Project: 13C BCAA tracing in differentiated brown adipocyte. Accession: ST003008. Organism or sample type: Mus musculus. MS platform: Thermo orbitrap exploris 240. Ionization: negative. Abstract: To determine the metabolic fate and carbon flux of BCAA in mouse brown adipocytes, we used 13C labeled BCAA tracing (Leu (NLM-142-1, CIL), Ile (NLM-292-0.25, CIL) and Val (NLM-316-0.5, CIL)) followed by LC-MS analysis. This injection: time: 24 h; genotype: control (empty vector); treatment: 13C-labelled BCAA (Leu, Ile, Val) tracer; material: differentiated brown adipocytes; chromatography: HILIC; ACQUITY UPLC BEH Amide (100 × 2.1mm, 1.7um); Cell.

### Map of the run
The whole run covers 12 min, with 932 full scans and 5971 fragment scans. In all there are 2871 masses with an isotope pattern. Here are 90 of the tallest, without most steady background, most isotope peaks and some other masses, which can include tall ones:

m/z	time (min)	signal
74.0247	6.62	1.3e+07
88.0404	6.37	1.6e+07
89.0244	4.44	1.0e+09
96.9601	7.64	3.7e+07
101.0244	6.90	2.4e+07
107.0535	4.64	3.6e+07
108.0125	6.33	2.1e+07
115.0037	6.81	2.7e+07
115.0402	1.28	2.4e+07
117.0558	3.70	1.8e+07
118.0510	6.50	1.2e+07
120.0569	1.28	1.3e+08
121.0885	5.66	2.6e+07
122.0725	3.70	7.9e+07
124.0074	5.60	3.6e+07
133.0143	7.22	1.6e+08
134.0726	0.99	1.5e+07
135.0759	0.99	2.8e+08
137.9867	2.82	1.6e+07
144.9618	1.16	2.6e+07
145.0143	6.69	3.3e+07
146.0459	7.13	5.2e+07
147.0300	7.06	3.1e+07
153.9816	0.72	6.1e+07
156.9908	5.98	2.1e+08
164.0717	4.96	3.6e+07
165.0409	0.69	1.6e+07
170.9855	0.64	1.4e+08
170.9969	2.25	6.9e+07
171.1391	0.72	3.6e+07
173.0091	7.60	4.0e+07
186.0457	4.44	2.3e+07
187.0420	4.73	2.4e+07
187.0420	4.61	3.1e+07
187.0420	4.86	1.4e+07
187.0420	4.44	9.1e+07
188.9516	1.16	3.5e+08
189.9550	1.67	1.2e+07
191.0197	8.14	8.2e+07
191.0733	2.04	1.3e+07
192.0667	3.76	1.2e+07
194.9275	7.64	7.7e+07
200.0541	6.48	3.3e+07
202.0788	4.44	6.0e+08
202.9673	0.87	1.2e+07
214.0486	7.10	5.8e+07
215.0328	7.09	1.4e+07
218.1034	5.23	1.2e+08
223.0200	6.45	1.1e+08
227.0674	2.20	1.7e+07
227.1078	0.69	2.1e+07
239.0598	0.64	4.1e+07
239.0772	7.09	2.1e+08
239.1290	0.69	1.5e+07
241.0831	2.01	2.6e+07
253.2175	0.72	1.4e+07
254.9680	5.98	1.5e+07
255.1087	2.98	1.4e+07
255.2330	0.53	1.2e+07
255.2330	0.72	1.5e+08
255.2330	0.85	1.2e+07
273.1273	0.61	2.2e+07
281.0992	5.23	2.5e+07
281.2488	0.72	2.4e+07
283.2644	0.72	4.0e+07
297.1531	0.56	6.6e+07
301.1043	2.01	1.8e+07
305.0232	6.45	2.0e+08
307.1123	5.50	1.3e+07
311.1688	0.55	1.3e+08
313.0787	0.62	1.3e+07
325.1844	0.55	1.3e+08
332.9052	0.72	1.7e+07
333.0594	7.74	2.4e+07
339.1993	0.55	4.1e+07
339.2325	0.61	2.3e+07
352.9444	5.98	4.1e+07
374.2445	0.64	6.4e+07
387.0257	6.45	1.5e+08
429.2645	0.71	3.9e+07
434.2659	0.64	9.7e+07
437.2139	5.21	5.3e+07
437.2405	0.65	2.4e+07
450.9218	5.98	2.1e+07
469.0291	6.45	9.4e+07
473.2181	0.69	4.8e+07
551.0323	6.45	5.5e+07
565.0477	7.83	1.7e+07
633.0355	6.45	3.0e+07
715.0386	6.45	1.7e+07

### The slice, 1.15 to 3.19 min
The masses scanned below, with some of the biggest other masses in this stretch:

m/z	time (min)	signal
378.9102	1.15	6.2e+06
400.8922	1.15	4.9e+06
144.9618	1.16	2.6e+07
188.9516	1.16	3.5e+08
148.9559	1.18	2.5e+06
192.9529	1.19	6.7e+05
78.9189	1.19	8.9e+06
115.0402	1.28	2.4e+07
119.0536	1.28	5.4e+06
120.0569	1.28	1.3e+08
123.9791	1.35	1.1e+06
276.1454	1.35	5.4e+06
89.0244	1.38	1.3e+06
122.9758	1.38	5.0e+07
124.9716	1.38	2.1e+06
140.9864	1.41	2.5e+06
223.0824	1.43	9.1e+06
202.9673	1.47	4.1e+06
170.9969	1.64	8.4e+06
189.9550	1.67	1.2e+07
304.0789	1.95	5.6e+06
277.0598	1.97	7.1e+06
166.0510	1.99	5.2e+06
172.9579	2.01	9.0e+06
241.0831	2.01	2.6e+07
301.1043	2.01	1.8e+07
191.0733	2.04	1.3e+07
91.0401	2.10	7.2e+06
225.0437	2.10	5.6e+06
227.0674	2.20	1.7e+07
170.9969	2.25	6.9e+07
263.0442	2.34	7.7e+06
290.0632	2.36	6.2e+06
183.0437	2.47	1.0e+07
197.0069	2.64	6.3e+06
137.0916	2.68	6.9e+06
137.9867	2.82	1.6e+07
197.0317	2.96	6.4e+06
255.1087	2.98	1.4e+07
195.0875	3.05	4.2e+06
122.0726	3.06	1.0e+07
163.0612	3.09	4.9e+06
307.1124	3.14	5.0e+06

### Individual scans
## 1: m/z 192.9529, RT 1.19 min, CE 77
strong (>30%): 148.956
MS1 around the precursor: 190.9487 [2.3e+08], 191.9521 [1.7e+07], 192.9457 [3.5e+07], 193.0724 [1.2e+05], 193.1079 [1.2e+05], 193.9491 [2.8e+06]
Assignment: Likely inorganic or metal-containing ion. The spectrum may be mixed.

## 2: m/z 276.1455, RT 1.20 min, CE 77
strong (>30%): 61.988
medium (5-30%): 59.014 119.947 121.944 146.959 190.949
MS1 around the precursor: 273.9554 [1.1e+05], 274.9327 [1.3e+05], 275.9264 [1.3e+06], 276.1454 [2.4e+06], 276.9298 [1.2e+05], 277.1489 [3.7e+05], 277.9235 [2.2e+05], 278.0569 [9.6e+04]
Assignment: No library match. Tentative formulas, best first: C12H22NO6-, score 0.58. Low-mass fragments fit 59.014 C2H3O2-.

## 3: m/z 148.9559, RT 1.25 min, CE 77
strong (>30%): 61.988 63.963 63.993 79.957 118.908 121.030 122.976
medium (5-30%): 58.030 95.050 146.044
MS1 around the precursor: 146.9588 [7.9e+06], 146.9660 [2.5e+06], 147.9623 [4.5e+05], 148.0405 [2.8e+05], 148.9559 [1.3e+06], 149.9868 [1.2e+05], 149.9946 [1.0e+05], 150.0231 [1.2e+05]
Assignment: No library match. Formula: undetermined.

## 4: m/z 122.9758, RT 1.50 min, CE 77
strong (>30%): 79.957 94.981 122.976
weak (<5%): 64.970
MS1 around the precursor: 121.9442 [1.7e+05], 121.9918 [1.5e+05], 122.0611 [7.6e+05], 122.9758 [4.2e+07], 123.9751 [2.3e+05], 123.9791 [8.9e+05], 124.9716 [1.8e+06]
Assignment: C2H3O4S-; most likely C2H4O4S as [M-H]-. No structure assigned. Class: Organic sulfonic acids and derivatives.
Chance of each structure for C2H4O4S [M-H]-:
- Sulfoacetaldehyde, O=CCS(=O)(=O)O (48%)
- oxirane-2-sulfonic acid, O=S(=O)(O)C1CO1 (4%)
- none of these (48%)
Peaks:
- 94.981 CH3O3S- (CO lost)
- 122.976 precursor

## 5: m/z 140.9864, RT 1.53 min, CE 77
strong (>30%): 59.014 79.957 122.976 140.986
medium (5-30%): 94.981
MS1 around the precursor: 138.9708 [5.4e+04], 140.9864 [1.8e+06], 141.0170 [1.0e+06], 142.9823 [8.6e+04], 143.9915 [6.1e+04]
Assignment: Ion formula C2H5O5S-; adduct and structure open. Class: Organic sulfonic acids and derivatives.
Peaks:
- 59.014 C2H3O2- (H2O3S lost)
- 94.981 CH3O3S- (CH2O2 lost)
- 122.976 C2H3O4S- (H2O lost)
- 140.986 precursor

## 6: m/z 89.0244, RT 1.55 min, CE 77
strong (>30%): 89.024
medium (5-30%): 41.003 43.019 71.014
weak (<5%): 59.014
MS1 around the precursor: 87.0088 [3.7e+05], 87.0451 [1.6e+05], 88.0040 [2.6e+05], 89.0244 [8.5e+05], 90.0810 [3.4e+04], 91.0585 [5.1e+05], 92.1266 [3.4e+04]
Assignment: Ion formula C3H5O3-; adduct and structure open.
Peaks:
- 41.003 C2HO- (CH4O2 lost)
- 43.019 C2H3O- (CH2O2 lost)
- 59.014 C2H3O2- (CH2O lost)
- 71.014 C3H3O2- (H2O lost)
- 89.024 precursor

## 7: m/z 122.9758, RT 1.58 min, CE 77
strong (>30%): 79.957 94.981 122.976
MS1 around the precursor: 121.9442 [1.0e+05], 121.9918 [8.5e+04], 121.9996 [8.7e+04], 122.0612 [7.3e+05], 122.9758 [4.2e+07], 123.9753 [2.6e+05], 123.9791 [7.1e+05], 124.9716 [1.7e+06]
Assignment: C2H3O4S-; most likely C2H4O4S as [M-H]-. No structure assigned. Class: Organic sulfonic acids and derivatives.
Chance of each structure for C2H4O4S [M-H]-:
- Sulfoacetaldehyde, O=CCS(=O)(=O)O (48%)
- oxirane-2-sulfonic acid, O=S(=O)(O)C1CO1 (4%)
- none of these (48%)
Peaks:
- 94.981 CH3O3S- (CO lost)
- 122.976 precursor

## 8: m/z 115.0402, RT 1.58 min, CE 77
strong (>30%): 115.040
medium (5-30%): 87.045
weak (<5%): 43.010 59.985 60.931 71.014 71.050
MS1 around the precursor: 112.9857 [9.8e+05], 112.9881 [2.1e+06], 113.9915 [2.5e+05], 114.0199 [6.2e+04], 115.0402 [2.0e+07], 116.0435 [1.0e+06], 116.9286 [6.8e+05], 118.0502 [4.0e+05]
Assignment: C5H7O3-; most likely C5H8O3 as [M-H]-. No structure assigned.
Chance of each structure for C5H8O3 [M-H]-:
- 3-hydroxy-3-methyl-2-oxobutanal, CC(C)(O)C(=O)C=O (7%)
- 2-Oxopentanoic acid, CCCC(=O)C(=O)O (5%)
- alpha-Ketoisovaleric acid, CC(C)C(=O)C(=O)O (4%)
- 1,2-dihydroxypent-1-en-3-one, CCC(=O)C(O)=CO (3%)
- none of these (81%)
Peaks:
- 71.014 C3H3O2- (C2H4O lost)
- 71.050 C4H7O- (CO2 lost)
- 87.045 C4H7O2- (CO lost)
- 115.040 precursor

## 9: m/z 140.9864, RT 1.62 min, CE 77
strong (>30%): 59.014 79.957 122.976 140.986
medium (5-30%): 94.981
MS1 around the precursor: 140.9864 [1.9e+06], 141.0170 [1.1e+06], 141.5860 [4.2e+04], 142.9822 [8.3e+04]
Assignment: Ion formula C2H5O5S-; adduct and structure open.
Peaks:
- 59.014 C2H3O2- (H2O3S lost)
- 94.981 CH3O3S- (CH2O2 lost)
- 122.976 C2H3O4S- (H2O lost)
- 140.986 precursor

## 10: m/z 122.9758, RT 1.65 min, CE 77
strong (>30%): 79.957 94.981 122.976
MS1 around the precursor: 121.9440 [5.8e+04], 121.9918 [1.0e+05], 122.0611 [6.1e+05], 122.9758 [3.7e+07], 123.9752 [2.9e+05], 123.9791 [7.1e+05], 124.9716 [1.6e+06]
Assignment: C2H3O4S-; most likely C2H4O4S as [M-H]-. No structure assigned. Class: Organic sulfonic acids and derivatives.
Chance of each structure for C2H4O4S [M-H]-:
- Sulfoacetaldehyde, O=CCS(=O)(=O)O (48%)
- oxirane-2-sulfonic acid, O=S(=O)(O)C1CO1 (4%)
- none of these (48%)
Peaks:
- 94.981 CH3O3S- (CO lost)
- 122.976 precursor

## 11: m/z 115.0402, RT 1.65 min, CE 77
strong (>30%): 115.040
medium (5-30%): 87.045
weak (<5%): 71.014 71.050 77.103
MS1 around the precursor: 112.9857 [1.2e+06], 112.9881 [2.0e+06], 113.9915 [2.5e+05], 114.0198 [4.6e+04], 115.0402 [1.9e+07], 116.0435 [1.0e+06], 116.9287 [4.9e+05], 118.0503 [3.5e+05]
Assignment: C5H7O3-; most likely C5H8O3 as [M-H]-. No structure assigned.
Chance of each structure for C5H8O3 [M-H]-:
- 3-hydroxy-3-methyl-2-oxobutanal, CC(C)(O)C(=O)C=O (7%)
- 2-Oxopentanoic acid, CCCC(=O)C(=O)O (5%)
- alpha-Ketoisovaleric acid, CC(C)C(=O)C(=O)O (4%)
- 1,2-dihydroxypent-1-en-3-one, CCC(=O)C(O)=CO (3%)
- none of these (81%)
Peaks:
- 71.014 C3H3O2- (C2H4O lost)
- 71.050 C4H7O- (CO2 lost)
- 87.045 C4H7O2- (CO lost)
- 115.040 precursor

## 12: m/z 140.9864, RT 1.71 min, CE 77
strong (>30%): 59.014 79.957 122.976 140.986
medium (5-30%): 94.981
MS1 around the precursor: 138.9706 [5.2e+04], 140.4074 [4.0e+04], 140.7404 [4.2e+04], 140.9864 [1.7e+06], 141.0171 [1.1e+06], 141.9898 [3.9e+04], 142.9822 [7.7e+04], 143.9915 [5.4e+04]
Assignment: Ion formula C2H5O5S-; adduct and structure open. Class: Organic sulfonic acids and derivatives.
Peaks:
- 59.014 C2H3O2- (H2O3S lost)
- 94.981 CH3O3S- (CH2O2 lost)
- 122.976 C2H3O4S- (H2O lost)
- 140.986 precursor

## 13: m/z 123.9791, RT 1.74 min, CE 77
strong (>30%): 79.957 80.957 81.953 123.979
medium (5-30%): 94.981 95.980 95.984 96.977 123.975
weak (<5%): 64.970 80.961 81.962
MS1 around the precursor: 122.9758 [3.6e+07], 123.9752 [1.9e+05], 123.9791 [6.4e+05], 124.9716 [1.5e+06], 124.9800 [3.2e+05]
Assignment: C2H3O4S-; most likely C2H4O4S as [M-H]-. No structure assigned. What was isolated is the M+1 isotope of that ion.

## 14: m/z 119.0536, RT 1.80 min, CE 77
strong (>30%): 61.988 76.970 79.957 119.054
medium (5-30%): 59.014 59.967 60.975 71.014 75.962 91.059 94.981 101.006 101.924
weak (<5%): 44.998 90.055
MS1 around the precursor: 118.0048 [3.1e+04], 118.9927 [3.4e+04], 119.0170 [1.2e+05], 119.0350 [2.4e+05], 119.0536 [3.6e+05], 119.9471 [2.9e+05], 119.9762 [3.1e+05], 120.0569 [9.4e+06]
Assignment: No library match. Formula: undetermined. The spectrum may be mixed.

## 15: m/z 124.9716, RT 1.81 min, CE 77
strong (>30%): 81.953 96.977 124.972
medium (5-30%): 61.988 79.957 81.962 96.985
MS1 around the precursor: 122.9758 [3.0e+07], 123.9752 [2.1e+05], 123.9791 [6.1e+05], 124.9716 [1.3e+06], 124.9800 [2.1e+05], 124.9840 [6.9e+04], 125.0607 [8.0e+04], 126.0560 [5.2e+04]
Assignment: Likely inorganic or metal-containing ion.

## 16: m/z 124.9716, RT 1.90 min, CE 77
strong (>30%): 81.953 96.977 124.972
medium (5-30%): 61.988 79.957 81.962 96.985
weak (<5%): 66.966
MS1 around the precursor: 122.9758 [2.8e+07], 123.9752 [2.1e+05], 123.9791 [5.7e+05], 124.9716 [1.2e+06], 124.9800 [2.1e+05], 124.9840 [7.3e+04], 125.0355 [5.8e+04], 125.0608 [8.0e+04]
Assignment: Likely inorganic or metal-containing ion.

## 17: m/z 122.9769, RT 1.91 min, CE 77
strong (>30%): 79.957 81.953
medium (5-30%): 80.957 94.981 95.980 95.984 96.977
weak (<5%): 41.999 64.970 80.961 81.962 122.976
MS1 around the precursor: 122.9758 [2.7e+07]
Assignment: Likely inorganic or metal-containing ion.

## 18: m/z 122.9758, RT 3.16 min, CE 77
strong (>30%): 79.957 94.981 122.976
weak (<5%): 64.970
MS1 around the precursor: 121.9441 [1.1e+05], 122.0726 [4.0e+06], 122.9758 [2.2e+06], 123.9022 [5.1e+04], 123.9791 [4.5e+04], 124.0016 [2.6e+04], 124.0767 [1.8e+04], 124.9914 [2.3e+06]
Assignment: C2H3O4S-; most likely C2H4O4S as [M-H]-. No structure assigned. Class: Organic sulfonic acids and derivatives.
Chance of each structure for C2H4O4S [M-H]-:
- Sulfoacetaldehyde, O=CCS(=O)(=O)O (48%)
- oxirane-2-sulfonic acid, O=S(=O)(O)C1CO1 (4%)
- none of these (48%)
Peaks:
- 94.981 CH3O3S- (CO lost)
- 122.976 precursor

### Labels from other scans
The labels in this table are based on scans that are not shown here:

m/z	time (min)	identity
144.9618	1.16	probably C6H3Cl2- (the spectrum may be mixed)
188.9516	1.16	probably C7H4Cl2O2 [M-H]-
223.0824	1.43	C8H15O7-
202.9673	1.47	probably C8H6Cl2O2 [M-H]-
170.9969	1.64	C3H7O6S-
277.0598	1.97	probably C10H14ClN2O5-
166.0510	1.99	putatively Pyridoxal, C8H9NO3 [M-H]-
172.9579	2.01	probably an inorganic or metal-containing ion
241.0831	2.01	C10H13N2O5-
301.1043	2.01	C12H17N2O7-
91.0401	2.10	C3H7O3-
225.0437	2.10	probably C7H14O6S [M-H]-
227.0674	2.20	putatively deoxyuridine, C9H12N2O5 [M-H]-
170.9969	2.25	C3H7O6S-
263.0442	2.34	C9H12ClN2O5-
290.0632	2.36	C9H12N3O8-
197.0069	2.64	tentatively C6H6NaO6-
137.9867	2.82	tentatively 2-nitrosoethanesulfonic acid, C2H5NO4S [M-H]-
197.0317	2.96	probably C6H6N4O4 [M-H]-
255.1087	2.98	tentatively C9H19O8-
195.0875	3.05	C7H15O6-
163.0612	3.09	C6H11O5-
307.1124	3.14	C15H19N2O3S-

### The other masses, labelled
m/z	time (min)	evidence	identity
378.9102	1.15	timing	probably [2M-H]- of the molecule that gives 188.9516 (C7H4Cl2O2)
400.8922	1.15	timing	probably [2M+Na-2H]- of the molecule that gives 188.9516 (C7H4Cl2O2)
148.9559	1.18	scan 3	unknown
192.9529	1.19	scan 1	probably an inorganic or metal-containing ion
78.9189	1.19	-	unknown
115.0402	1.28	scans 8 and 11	probably C5H8O3 [M-H]-
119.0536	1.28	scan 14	unknown
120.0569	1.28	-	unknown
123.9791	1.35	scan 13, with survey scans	probably an isotope peak of 122.9758
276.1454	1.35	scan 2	unknown
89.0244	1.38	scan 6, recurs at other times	C3H5O3- (perhaps background, or a peak's tail)
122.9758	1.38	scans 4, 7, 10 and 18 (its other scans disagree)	probably C2H4O4S [M-H]-
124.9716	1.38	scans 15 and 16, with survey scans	probably an isotope peak of 122.9758
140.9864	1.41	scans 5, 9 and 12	C2H5O5S-
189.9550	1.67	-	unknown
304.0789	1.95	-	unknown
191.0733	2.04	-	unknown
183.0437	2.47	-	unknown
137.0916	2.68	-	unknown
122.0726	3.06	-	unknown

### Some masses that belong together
- At 1.16 min, 3 masses probably come from one molecule, C7H4Cl2O2: 188.9516 [M-H]-, 378.9102 [2M-H]- and 400.8922 [2M+Na-2H]-.